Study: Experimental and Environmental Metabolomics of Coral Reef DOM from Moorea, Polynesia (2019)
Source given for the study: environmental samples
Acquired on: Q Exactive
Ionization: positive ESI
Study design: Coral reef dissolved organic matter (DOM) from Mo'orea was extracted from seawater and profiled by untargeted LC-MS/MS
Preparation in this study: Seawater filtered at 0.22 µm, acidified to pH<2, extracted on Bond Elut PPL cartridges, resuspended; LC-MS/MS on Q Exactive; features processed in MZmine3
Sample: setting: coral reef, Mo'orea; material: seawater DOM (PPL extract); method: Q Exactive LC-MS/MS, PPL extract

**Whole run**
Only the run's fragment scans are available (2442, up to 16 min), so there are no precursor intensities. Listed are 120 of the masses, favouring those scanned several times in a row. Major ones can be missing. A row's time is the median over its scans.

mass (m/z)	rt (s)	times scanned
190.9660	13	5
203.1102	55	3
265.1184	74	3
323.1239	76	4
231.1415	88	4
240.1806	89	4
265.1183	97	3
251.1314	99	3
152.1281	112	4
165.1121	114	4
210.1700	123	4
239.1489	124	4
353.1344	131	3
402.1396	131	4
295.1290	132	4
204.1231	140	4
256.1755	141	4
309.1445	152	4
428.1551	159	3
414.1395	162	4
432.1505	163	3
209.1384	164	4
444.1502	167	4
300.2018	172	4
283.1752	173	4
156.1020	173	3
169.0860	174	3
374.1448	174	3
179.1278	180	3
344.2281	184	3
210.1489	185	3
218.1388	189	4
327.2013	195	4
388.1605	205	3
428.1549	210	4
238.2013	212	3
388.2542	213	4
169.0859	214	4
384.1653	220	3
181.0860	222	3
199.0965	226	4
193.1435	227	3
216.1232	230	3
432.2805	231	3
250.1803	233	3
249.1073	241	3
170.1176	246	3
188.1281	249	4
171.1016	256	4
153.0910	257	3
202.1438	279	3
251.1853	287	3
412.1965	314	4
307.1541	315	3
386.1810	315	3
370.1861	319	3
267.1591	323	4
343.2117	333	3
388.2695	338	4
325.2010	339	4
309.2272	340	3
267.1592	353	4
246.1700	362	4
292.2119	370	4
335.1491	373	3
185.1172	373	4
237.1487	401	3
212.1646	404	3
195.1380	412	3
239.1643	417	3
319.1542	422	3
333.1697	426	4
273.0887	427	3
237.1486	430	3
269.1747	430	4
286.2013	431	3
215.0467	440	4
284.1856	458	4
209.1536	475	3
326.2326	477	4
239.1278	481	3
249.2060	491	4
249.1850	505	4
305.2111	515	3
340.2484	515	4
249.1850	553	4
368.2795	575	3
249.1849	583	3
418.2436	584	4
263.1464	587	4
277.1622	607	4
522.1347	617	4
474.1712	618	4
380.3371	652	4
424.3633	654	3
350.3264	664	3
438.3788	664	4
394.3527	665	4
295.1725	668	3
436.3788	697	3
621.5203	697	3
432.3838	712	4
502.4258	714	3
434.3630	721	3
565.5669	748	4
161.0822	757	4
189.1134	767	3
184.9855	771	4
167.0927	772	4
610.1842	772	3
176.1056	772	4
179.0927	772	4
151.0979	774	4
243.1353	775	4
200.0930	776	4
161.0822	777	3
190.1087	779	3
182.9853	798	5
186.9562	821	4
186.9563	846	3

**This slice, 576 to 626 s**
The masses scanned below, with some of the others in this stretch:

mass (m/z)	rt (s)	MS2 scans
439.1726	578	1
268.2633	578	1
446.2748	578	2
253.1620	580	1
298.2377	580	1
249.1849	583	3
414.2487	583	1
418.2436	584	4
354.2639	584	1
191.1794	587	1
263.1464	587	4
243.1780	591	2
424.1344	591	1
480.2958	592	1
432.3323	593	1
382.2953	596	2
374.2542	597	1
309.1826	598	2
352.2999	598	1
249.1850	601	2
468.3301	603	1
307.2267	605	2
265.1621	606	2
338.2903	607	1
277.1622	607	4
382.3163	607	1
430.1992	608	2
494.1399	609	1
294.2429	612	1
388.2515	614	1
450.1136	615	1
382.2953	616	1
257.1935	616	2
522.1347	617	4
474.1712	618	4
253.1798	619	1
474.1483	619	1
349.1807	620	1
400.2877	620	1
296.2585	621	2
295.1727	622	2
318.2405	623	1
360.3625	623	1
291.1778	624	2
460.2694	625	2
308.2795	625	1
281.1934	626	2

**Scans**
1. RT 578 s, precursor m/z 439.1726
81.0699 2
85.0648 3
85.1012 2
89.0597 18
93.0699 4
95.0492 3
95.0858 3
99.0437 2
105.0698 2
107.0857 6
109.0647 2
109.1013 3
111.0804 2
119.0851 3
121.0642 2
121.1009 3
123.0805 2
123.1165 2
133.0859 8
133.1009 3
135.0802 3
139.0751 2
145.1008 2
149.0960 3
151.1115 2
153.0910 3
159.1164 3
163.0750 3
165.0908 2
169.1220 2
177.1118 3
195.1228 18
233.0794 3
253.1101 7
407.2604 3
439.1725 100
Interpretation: Ion C20H32KO8+, likely [M+K]+ of C20H32O8; structure open. This ion alone may not settle the call.
Annotated peaks: 81.0699: C6H9+; 85.0648: C5H9O+; 85.1012: C6H13+; 89.0597: C4H9O2+; 93.0699: C7H9+; 95.0492: C6H7O+; 95.0858: C7H11+; 99.0437: C5H7O2+; 105.0698: C8H9+; 107.0857: C8H11+; 109.0647: C7H9O+; 109.1013: C8H13+; 111.0804: C7H11O+; 119.0851: C9H11+; 121.0642: C8H9O+; 121.1009: C9H13+; 123.0805: C8H11O+; 123.1165: C9H15+; 133.0859: C6H13O3+; 133.1009: C10H13+; 135.0802: C9H11O+; 139.0751: C8H11O2+; 145.1008: C11H13+; 149.0960: C10H13O+; 151.1115: C10H15O+; 153.0910: C9H13O2+; 159.1164: C12H15+; 163.0750: C10H11O2+; 165.0908: C10H13O2+; 169.1220: C10H17O2+; 177.1118: C8H17O4+; 195.1228: C8H19O5+; 233.0794: C8H18KO5+; 439.1725: precursor

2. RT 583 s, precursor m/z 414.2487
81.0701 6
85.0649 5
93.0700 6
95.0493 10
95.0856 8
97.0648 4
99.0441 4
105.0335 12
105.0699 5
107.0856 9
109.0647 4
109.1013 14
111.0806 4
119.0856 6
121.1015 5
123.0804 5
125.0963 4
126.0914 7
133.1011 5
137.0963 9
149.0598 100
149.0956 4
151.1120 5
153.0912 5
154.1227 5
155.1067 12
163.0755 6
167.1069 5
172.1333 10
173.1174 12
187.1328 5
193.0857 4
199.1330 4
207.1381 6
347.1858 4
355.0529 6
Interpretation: Ion C21H36NO7+, likely [M+NH4]+ of C21H32O7; structure open.
Annotated peaks: 81.0701: C6H9+; 85.0649: C5H9O+; 93.0700: C7H9+; 95.0493: C6H7O+; 95.0856: C7H11+; 97.0648: C6H9O+; 99.0441: C5H7O2+; 105.0335: C7H5O+; 105.0699: C8H9+; 107.0856: C8H11+; 109.0647: C7H9O+; 109.1013: C8H13+; 119.0856: C9H11+; 121.1015: C9H13+; 123.0804: C8H11O+; 133.1011: C10H13+; 137.0963: C9H13O+; 149.0598: C9H9O2+; 149.0956: C10H13O+; 151.1120: C10H15O+; 153.0912: C9H13O2+; 154.1227: C9H16NO+; 155.1067: C9H15O2+; 163.0755: C10H11O2+; 167.1069: C10H15O2+; 172.1333: C9H18NO2+; 173.1174: C9H17O3+; 187.1328: C10H19O3+; 193.0857: C11H13O3+; 199.1330: C11H19O3+; 207.1381: C13H19O2+

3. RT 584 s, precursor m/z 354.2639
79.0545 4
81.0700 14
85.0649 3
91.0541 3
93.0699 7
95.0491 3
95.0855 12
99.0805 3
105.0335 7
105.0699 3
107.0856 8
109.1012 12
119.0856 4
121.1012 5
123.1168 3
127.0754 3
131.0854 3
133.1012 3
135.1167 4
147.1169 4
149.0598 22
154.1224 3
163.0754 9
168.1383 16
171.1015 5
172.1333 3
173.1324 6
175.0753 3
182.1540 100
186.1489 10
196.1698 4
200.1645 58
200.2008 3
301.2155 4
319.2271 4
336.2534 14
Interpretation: Ion formula C20H36NO4+; adduct and structure open.
Annotated peaks: 81.0700: C6H9+; 93.0699: C7H9+; 95.0855: C7H11+; 105.0335: C7H5O+; 107.0856: C8H11+; 109.1012: C8H13+; 121.1012: C9H13+; 147.1169: C11H15+; 149.0598: C9H9O2+; 163.0754: C10H11O2+; 168.1383: C10H18NO+ loss of C10H18O3; 171.1015: C9H15O3+ loss of C11H21NO; 173.1324: C13H17+; 182.1540: C11H20NO+ loss of C9H16O3; 186.1489: C10H20NO2+ loss of C10H16O2; 200.1645: C11H22NO2+ loss of C9H14O2; 301.2155: C20H29O2+ loss of 2 H2O + NH3; 336.2534: C20H34NO3+ loss of H2O

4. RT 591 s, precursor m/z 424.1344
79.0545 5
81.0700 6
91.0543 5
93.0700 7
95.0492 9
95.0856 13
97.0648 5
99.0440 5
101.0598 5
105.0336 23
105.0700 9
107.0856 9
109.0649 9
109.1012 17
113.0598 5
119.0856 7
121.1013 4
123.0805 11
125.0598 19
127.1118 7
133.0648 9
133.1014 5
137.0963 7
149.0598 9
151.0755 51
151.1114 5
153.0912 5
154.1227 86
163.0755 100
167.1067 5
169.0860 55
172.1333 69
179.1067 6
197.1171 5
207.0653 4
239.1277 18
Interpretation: Small ions: 172.1333 C9H18NO2+, 169.0860 C9H13O3+, 167.1067 C10H15O2+, 154.1227 C9H16NO+, 153.0912 C9H13O2+, 151.0755 C9H11O2+, 137.0963 C9H13O+, 133.1014 C10H13+, 127.1118 C8H15O+, 125.0598 C7H9O2+, 123.0805 C8H11O+, 119.0856 C9H11+, 113.0598 C6H9O2+, 109.1012 C8H13+, 109.0649 C7H9O+, 107.0856 C8H11+, 105.0700 C8H9+, 99.0440 C5H7O2+, 95.0856 C7H11+, 95.0492 C6H7O+, 93.0700 C7H9+, 91.0543 C7H7+, 81.0700 C6H9+. Candidate ion formulas, none certain: C14H28NNaO10P+ 0.23.

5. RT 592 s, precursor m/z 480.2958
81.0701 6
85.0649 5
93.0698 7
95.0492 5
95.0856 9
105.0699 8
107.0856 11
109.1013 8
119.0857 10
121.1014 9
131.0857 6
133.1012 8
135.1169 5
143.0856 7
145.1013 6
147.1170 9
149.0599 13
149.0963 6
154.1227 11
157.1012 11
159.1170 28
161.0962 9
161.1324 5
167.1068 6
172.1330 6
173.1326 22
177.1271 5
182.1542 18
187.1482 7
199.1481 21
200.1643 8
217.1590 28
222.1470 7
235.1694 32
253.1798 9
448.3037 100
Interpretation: Ion C26H42NO7+, likely [M+NH4]+ of C26H38O7; structure open. Class: Prenol lipids.
Annotated peaks: 81.0701: C6H9+; 85.0649: C5H9O+; 93.0698: C7H9+; 95.0492: C6H7O+; 95.0856: C7H11+; 105.0699: C8H9+; 107.0856: C8H11+; 109.1013: C8H13+; 119.0857: C9H11+; 121.1014: C9H13+; 131.0857: C10H11+; 133.1012: C10H13+; 135.1169: C10H15+; 143.0856: C11H11+; 145.1013: C11H13+; 147.1170: C11H15+; 149.0599: C9H9O2+; 149.0963: C10H13O+; 154.1227: C9H16NO+; 157.1012: C12H13+; 159.1170: C12H15+; 161.0962: C11H13O+; 161.1324: C12H17+; 167.1068: C10H15O2+; 172.1330: C9H18NO2+; 173.1326: C13H17+; 177.1271: C12H17O+; 182.1542: C11H20NO+; 187.1482: C14H19+; 199.1481: C15H19+; 200.1643: C11H22NO2+; 217.1590: C15H21O+; 235.1694: C15H23O2+; 253.1798: C15H25O3+

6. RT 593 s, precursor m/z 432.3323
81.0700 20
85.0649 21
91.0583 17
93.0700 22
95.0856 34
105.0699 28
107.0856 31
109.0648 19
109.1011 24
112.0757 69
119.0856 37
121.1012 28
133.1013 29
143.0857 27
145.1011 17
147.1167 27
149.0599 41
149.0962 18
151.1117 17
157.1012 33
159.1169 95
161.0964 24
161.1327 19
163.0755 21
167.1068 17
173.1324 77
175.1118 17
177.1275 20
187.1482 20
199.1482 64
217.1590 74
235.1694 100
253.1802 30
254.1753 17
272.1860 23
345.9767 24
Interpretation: Best ion formula, uncertain: C23H46NO6+. This spectrum alone may not be enough to confirm it.
Annotated peaks: 81.0700: C6H9+; 85.0649: C5H9O+; 93.0700: C7H9+; 95.0856: C7H11+; 105.0699: C8H9+; 107.0856: C8H11+; 109.0648: C7H9O+; 109.1011: C8H13+; 119.0856: C9H11+; 121.1012: C9H13+; 133.1013: C10H13+; 143.0857: C11H11+; 145.1011: C11H13+; 147.1167: C11H15+; 149.0599: C9H9O2+; 149.0962: C10H13O+; 151.1117: C10H15O+; 157.1012: C12H13+; 159.1169: C12H15+; 161.0964: C11H13O+; 161.1327: C12H17+; 163.0755: C10H11O2+; 167.1068: C10H15O2+; 173.1324: C13H17+; 175.1118: C12H15O+; 177.1275: C12H17O+; 187.1482: C14H19+; 199.1482: C15H19+; 217.1590: C15H21O+; 235.1694: C15H23O2+; 272.1860: C14H26NO4+ loss of C9H20O2

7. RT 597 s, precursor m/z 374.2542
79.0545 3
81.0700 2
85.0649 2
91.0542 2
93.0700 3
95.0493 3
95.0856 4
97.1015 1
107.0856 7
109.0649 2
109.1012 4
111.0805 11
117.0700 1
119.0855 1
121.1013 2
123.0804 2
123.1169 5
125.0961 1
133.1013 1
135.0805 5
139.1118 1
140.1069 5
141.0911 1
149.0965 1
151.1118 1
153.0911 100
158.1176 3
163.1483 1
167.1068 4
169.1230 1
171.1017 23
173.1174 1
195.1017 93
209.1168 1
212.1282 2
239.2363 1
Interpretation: Ion C19H36NO6+, likely [M+NH4]+ of C19H32O6; structure open.
Annotated peaks: 107.0856: C8H11+; 109.1012: C8H13+; 111.0805: C7H11O+; 123.1169: C9H15+; 135.0805: C9H11O+; 153.0911: C9H13O2+; 171.1017: C9H15O3+; 195.1017: C11H15O3+

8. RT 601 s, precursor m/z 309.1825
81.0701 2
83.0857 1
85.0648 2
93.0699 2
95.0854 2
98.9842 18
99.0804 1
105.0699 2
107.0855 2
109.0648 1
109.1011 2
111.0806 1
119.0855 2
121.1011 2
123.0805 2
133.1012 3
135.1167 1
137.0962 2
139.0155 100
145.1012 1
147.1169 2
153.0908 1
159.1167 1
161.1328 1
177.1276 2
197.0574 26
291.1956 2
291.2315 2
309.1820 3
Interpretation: Best ion formula, uncertain: C14H30O5P+.
Annotated peaks: 98.9842: H4O4P+; 139.0155: C3H8O4P+ loss of C11H22O; 197.0574: C6H14O5P+ loss of C8H16; 309.1820: precursor

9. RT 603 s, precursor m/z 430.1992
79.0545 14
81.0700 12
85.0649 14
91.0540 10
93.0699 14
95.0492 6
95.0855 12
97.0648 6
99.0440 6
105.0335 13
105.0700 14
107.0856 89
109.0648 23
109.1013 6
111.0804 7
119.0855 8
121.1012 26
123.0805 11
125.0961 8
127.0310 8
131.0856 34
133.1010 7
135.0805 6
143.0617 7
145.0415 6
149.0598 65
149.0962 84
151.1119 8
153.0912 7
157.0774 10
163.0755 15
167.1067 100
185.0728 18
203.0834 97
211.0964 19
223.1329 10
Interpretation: Small ions: 167.1067 C10H15O2+, 153.0912 C9H13O2+, 151.1119 C10H15O+, 149.0962 C10H13O+, 135.0805 C9H11O+, 133.1010 C10H13+, 131.0856 C10H11+, 125.0961 C8H13O+, 123.0805 C8H11O+, 121.1012 C9H13+, 119.0855 C9H11+, 111.0804 C7H11O+, 109.1013 C8H13+, 109.0648 C7H9O+, 107.0856 C8H11+, 105.0700 C8H9+, 99.0440 C5H7O2+, 97.0648 C6H9O+, 95.0855 C7H11+, 95.0492 C6H7O+, 93.0699 C7H9+, 91.0540 C7H7+, 85.0649 C5H9O+, 81.0700 C6H9+, 79.0545 C6H7+. Candidate ion formulas, none certain: C20H33NO7P+ 0.40.

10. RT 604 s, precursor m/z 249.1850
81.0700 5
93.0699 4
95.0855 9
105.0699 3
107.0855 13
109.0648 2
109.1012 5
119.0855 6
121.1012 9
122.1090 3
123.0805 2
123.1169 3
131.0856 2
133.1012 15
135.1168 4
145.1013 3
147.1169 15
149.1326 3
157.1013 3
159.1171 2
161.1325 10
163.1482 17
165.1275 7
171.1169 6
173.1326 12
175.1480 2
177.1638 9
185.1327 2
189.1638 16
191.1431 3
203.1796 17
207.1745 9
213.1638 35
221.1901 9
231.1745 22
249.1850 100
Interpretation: Ion formula C16H25O2+; adduct and structure open.
Annotated peaks: 81.0700: C6H9+ loss of C10H16O2; 93.0699: C7H9+ loss of C9H16O2; 95.0855: C7H11+ loss of C9H14O2; 105.0699: C8H9+ loss of C8H16O2; 107.0855: C8H11+ loss of C8H14O2; 109.0648: C7H9O+ loss of C9H16O; 109.1012: C8H13+ loss of C8H12O2; 119.0855: C9H11+ loss of C7H14O2; 121.1012: C9H13+ loss of C7H12O2; 123.0805: C8H11O+ loss of C8H14O; 123.1169: C9H15+ loss of C7H10O2; 131.0856: C10H11+ loss of C6H14O2; 133.1012: C10H13+ loss of C6H12O2; 135.1168: C10H15+ loss of C6H10O2; 145.1013: C11H13+ loss of C5H12O2; 147.1169: C11H15+ loss of C5H10O2; 149.1326: C11H17+ loss of C5H8O2; 159.1171: C12H15+ loss of C4H10O2; 161.1325: C12H17+ loss of C4H8O2; 163.1482: C12H19+ loss of C4H6O2; 165.1275: C11H17O+ loss of C5H8O; 171.1169: C13H15+; 173.1326: C13H17+ loss of C3H8O2; 175.1480: C13H19+ loss of C3H6O2; 177.1638: C13H21+ loss of C3H4O2; 185.1327: C14H17+; 189.1638: C14H21+ loss of C2H4O2; 191.1431: C13H19O+ loss of C3H6O; 203.1796: C15H23+ loss of CH2O2; 207.1745: C14H23O+ loss of C2H2O; 213.1638: C16H21+ loss of 2 H2O; 221.1901: C15H25O+ loss of CO; 231.1745: C16H23O+ loss of H2O; 249.1850: precursor

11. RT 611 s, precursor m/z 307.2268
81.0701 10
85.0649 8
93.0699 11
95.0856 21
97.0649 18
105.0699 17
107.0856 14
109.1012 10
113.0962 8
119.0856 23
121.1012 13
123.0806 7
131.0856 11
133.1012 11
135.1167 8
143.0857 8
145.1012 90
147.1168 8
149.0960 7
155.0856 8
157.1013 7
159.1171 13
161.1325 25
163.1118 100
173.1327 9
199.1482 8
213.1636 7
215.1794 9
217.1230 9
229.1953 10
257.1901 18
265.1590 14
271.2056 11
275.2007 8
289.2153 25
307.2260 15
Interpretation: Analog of 17beta-hydroxy-5beta-estran-3-one (CC12CCC3C4CCC(=O)CC4CCC3C1CCC2O); mass difference +30.0106, +CH2O. That gives C19H30O3 ([M+H]+). The formula is firmer than the structure.
Annotated peaks: 81.0701: C6H9+; 85.0649: C5H9O+; 93.0699: C7H9+; 95.0856: C7H11+; 97.0649: C6H9O+; 105.0699: C8H9+; 107.0856: C8H11+; 109.1012: C8H13+ loss of C11H18O3; 119.0856: C9H11+ loss of C10H20O3; 121.1012: C9H13+ loss of C10H18O3; 123.0806: C8H11O+ loss of C11H20O2; 131.0856: C10H11+ loss of C9H20O3; 133.1012: C10H13+ loss of C9H18O3; 135.1167: C10H15+ loss of C9H16O3; 143.0857: C11H11+; 145.1012: C11H13+ loss of C8H18O3; 147.1168: C11H15+ loss of C8H16O3; 149.0960: C10H13O+ loss of C9H18O2; 157.1013: C12H13+; 159.1171: C12H15+ loss of C7H16O3; 161.1325: C12H17+ loss of C7H14O3; 163.1118: C11H15O+ loss of C8H16O2; 173.1327: C13H17+ loss of C6H14O3; 213.1636: C16H21+; 215.1794: C16H23+ loss of C3H8O3; 271.2056: C19H27O+ loss of 2 H2O; 307.2260: precursor

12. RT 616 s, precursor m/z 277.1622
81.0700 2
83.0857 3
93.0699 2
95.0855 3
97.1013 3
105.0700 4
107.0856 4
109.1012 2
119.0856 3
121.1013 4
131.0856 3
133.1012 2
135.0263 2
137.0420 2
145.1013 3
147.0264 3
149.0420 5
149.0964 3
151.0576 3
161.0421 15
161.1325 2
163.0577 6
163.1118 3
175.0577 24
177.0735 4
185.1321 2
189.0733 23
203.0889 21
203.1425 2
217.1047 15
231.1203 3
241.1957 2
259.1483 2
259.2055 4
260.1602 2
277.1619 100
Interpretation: Ion formula C17H25OS+; adduct and structure open.
Annotated peaks: 81.0700: C6H9+ loss of C11H16OS; 83.0857: C6H11+ loss of C11H14OS; 93.0699: C7H9+ loss of C10H16OS; 95.0855: C7H11+ loss of C10H14OS; 97.1013: C7H13+ loss of C10H12OS; 105.0700: C8H9+ loss of C9H16OS; 107.0856: C8H11+ loss of C9H14OS; 109.1012: C8H13+ loss of C9H12OS; 119.0856: C9H11+ loss of C8H14OS; 121.1013: C9H13+ loss of C8H12OS; 131.0856: C10H11+ loss of C7H14OS; 133.1012: C10H13+ loss of C7H12OS; 135.0263: C8H7S+ loss of C9H18O; 137.0420: C8H9S+ loss of C9H16O; 145.1013: C11H13+ loss of C6H12OS; 147.0264: C9H7S+ loss of C8H18O; 149.0420: C9H9S+ loss of C8H16O; 149.0964: C10H13O+ loss of C7H12S; 151.0576: C9H11S+ loss of C8H14O; 161.0421: C10H9S+ loss of C7H16O; 161.1325: C12H17+ loss of C5H8OS; 163.0577: C10H11S+ loss of C7H14O; 163.1118: C11H15O+ loss of C6H10S; 175.0577: C11H11S+ loss of C6H14O; 177.0735: C11H13S+ loss of C6H12O; 185.1321: C14H17+ loss of C3H8OS; 189.0733: C12H13S+ loss of C5H12O; 203.0889: C13H15S+ loss of C4H10O; 203.1425: C14H19O+ loss of C3H6S; 217.1047: C14H17S+ loss of C3H8O; 231.1203: C15H19S+ loss of C2H6O; 277.1619: precursor

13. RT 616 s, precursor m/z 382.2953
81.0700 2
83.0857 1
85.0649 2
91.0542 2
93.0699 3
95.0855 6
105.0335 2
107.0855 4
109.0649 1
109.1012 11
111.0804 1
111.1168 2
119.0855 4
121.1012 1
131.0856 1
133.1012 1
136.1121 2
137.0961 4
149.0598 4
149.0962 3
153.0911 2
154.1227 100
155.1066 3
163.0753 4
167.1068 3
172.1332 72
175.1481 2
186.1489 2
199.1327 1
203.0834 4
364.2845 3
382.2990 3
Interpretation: Ion formula C22H40NO4+; adduct and structure open.
Annotated peaks: 95.0855: C7H11+; 107.0855: C8H11+; 109.1012: C8H13+; 119.0855: C9H11+; 154.1227: C9H16NO+; 172.1332: C9H18NO2+; 382.2990: precursor

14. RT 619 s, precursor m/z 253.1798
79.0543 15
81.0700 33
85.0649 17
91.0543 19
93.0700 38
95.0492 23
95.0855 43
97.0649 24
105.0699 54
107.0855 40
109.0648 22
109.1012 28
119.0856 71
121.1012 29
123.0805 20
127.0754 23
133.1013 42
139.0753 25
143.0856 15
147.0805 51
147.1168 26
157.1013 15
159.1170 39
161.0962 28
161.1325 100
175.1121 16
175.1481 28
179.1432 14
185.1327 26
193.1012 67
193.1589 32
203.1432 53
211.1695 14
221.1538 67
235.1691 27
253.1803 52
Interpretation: Ion formula C15H25O3+; adduct and structure open.
Annotated peaks: 79.0543: C6H7+ loss of C9H18O3; 81.0700: C6H9+ loss of C9H16O3; 85.0649: C5H9O+ loss of C10H16O2; 91.0543: C7H7+ loss of C8H18O3; 93.0700: C7H9+ loss of C8H16O3; 95.0492: C6H7O+ loss of C9H18O2; 95.0855: C7H11+ loss of C8H14O3; 97.0649: C6H9O+ loss of C9H16O2; 105.0699: C8H9+ loss of C7H16O3; 107.0855: C8H11+ loss of C7H14O3; 109.0648: C7H9O+ loss of C8H16O2; 109.1012: C8H13+ loss of C7H12O3; 119.0856: C9H11+ loss of C6H14O3; 121.1012: C9H13+ loss of C6H12O3; 123.0805: C8H11O+ loss of C7H14O2; 127.0754: C7H11O2+ loss of C8H14O; 133.1013: C10H13+ loss of C5H12O3; 139.0753: C8H11O2+ loss of C7H14O; 147.1168: C11H15+ loss of C4H10O3; 157.1013: C12H13+; 159.1170: C12H15+; 161.1325: C12H17+ loss of C3H8O3; 175.1121: C12H15O+; 175.1481: C13H19+ loss of C2H6O3; 179.1432: C12H19O+ loss of C3H6O2; 185.1327: C14H17+; 193.1589: C13H21O+ loss of C2H4O2; 203.1432: C14H19O+; 211.1695: C13H23O2+ loss of C2H2O; 221.1538: C14H21O2+ loss of CH4O; 235.1691: C15H23O2+ loss of H2O; 253.1803: precursor

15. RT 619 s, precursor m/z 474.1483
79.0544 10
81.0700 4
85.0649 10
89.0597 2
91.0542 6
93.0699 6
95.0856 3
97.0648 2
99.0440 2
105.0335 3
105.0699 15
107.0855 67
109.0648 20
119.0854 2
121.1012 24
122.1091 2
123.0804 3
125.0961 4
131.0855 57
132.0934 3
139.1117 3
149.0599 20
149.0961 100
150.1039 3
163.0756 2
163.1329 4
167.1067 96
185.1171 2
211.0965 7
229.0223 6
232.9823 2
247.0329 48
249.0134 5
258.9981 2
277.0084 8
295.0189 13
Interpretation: Small ions: 167.1067 C10H15O2+, 149.0961 C10H13O+, 131.0855 C10H11+, 121.1012 C9H13+, 109.0648 C7H9O+, 107.0855 C8H11+, 105.0699 C8H9+, 93.0699 C7H9+, 91.0542 C7H7+, 85.0649 C5H9O+, 79.0544 C6H7+. Candidate ion formulas, none certain: C20H25N3NaO9+ 0.23.

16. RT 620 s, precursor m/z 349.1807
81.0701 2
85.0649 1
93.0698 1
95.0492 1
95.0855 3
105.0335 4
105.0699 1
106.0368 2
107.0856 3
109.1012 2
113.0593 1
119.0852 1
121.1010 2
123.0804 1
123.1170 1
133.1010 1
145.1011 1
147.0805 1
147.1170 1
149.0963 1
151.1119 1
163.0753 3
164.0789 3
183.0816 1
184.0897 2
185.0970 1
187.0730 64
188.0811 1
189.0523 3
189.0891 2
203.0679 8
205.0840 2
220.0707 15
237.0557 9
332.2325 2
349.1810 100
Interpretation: Best ion formula, uncertain: C18H30NaO3S+.
Annotated peaks: 95.0855: C7H11+; 105.0335: C7H5O+; 107.0856: C8H11+; 163.0753: C10H11O2+; 187.0730: C10H12NaO2+ loss of C8H18OS; 189.0523: C9H10NaO3+ loss of C9H20S; 203.0679: C10H12NaO3+ loss of C8H18S; 237.0557: C10H14NaO3S+ loss of C8H16; 349.1810: precursor

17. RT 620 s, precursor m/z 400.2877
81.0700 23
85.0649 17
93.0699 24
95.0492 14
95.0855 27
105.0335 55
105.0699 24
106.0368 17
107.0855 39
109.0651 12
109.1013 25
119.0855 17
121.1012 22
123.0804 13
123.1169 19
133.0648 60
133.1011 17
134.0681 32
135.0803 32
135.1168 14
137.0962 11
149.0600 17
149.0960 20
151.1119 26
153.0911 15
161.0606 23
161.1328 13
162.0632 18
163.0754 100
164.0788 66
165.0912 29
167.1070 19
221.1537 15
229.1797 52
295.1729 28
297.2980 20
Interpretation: Small ions: 167.1070 C10H15O2+, 165.0912 C10H13O2+, 161.1328 C12H17+, 153.0911 C9H13O2+, 151.1119 C10H15O+, 149.0960 C10H13O+, 137.0962 C9H13O+, 135.1168 C10H15+, 135.0803 C9H11O+, 133.1011 C10H13+, 123.1169 C9H15+, 123.0804 C8H11O+, 121.1012 C9H13+, 119.0855 C9H11+, 109.1013 C8H13+, 109.0651 C7H9O+, 107.0855 C8H11+, 105.0699 C8H9+, 95.0855 C7H11+, 95.0492 C6H7O+, 93.0699 C7H9+, 85.0649 C5H9O+, 81.0700 C6H9+.

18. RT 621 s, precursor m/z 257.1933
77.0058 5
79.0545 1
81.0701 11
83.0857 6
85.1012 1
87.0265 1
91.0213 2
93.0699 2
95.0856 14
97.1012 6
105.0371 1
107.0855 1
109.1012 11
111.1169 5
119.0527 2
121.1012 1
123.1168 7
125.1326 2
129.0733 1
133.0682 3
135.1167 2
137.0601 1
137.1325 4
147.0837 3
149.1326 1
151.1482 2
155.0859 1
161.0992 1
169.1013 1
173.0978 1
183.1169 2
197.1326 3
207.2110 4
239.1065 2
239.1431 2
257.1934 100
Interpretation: Ion formula C15H29OS+; adduct and structure open.
Annotated peaks: 77.0058: C2H5OS+ loss of C13H24; 79.0545: C6H7+; 81.0701: C6H9+ loss of C9H20OS; 83.0857: C6H11+ loss of C9H18OS; 85.1012: C6H13+ loss of C9H16OS; 87.0265: C4H7S+ loss of C11H22O; 91.0213: C3H7OS+ loss of C12H22; 93.0699: C7H9+; 95.0856: C7H11+ loss of C8H18OS; 97.1012: C7H13+ loss of C8H16OS; 105.0371: C4H9OS+ loss of C11H20; 107.0855: C8H11+; 109.1012: C8H13+ loss of C7H16OS; 111.1169: C8H15+ loss of C7H14OS; 119.0527: C5H11OS+ loss of C10H18; 121.1012: C9H13+; 123.1168: C9H15+ loss of C6H14OS; 125.1326: C9H17+ loss of C6H12OS; 129.0733: C7H13S+ loss of C8H16O; 133.0682: C6H13OS+ loss of C9H16; 135.1167: C10H15+; 137.1325: C10H17+ loss of C5H12OS; 147.0837: C7H15OS+ loss of C8H14; 149.1326: C11H17+; 151.1482: C11H19+ loss of C4H10OS; 161.0992: C8H17OS+ loss of C7H12; 207.2110: C15H27+ loss of H2OS; 257.1934: precursor

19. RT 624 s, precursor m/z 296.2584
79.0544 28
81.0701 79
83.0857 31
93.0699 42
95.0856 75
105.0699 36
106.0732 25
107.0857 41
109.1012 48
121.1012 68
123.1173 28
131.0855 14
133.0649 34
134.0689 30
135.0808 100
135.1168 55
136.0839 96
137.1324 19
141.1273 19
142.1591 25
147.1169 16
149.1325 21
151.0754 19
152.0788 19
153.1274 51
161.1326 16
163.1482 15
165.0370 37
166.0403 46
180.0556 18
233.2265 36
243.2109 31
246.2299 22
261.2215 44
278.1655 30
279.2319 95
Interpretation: Ion formula C18H34NO2+; adduct and structure open.
Annotated peaks: 79.0544: C6H7+; 81.0701: C6H9+; 83.0857: C6H11+; 93.0699: C7H9+; 95.0856: C7H11+; 105.0699: C8H9+; 107.0857: C8H11+ loss of C10H23NO2; 109.1012: C8H13+ loss of C10H21NO2; 121.1012: C9H13+ loss of C9H21NO2; 123.1173: C9H15+ loss of C9H19NO2; 131.0855: C10H11+; 133.0649: C9H9O+; 135.0808: C9H11O+; 135.1168: C10H15+ loss of C8H19NO2; 137.1324: C10H17+ loss of C8H17NO2; 141.1273: C9H17O+ loss of C9H17NO; 147.1169: C11H15+; 149.1325: C11H17+ loss of C7H17NO2; 151.0754: C9H11O2+; 153.1274: C10H17O+ loss of C8H17NO; 161.1326: C12H17+; 163.1482: C12H19+ loss of C6H15NO2; 233.2265: C17H29+ loss of CH5NO2; 243.2109: C18H27+ loss of 2 H2O + NH3; 261.2215: C18H29O+ loss of H2O + NH3; 279.2319: C18H31O2+ loss of NH3

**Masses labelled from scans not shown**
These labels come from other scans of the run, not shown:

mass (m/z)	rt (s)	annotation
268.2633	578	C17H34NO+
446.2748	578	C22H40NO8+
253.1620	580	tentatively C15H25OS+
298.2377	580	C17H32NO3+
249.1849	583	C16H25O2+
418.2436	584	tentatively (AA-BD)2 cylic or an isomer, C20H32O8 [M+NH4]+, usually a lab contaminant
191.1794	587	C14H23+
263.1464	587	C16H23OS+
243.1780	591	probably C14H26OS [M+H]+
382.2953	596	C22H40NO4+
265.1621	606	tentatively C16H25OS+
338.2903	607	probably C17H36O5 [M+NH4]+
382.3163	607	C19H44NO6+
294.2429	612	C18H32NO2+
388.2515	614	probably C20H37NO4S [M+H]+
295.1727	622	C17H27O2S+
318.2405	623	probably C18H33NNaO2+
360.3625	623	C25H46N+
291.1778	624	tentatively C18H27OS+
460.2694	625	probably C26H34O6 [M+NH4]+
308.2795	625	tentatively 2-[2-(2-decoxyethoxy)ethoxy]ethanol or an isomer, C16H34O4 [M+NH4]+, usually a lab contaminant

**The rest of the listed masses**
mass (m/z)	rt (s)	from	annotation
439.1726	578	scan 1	probably C20H32O8 [M+K]+
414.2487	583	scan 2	probably C21H32O7 [M+NH4]+
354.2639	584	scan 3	C20H36NO4+
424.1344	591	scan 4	unknown
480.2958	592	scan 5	probably C26H38O7 [M+NH4]+
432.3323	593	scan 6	tentatively C23H46NO6+
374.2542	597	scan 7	probably C19H32O6 [M+NH4]+
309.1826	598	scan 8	tentatively C14H30O5P+
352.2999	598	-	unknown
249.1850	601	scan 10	C16H25O2+
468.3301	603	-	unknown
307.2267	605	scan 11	probably C19H30O3 [M+H]+
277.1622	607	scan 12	C17H25OS+
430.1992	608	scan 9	unknown
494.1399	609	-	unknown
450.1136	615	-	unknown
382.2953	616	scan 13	C22H40NO4+
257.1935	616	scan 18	C15H29OS+
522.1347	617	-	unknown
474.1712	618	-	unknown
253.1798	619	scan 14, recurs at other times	C15H25O3+ (perhaps background, or a peak's tail)
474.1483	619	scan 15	unknown
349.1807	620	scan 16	tentatively C18H30NaO3S+
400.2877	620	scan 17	unknown
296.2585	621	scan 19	C18H34NO2+
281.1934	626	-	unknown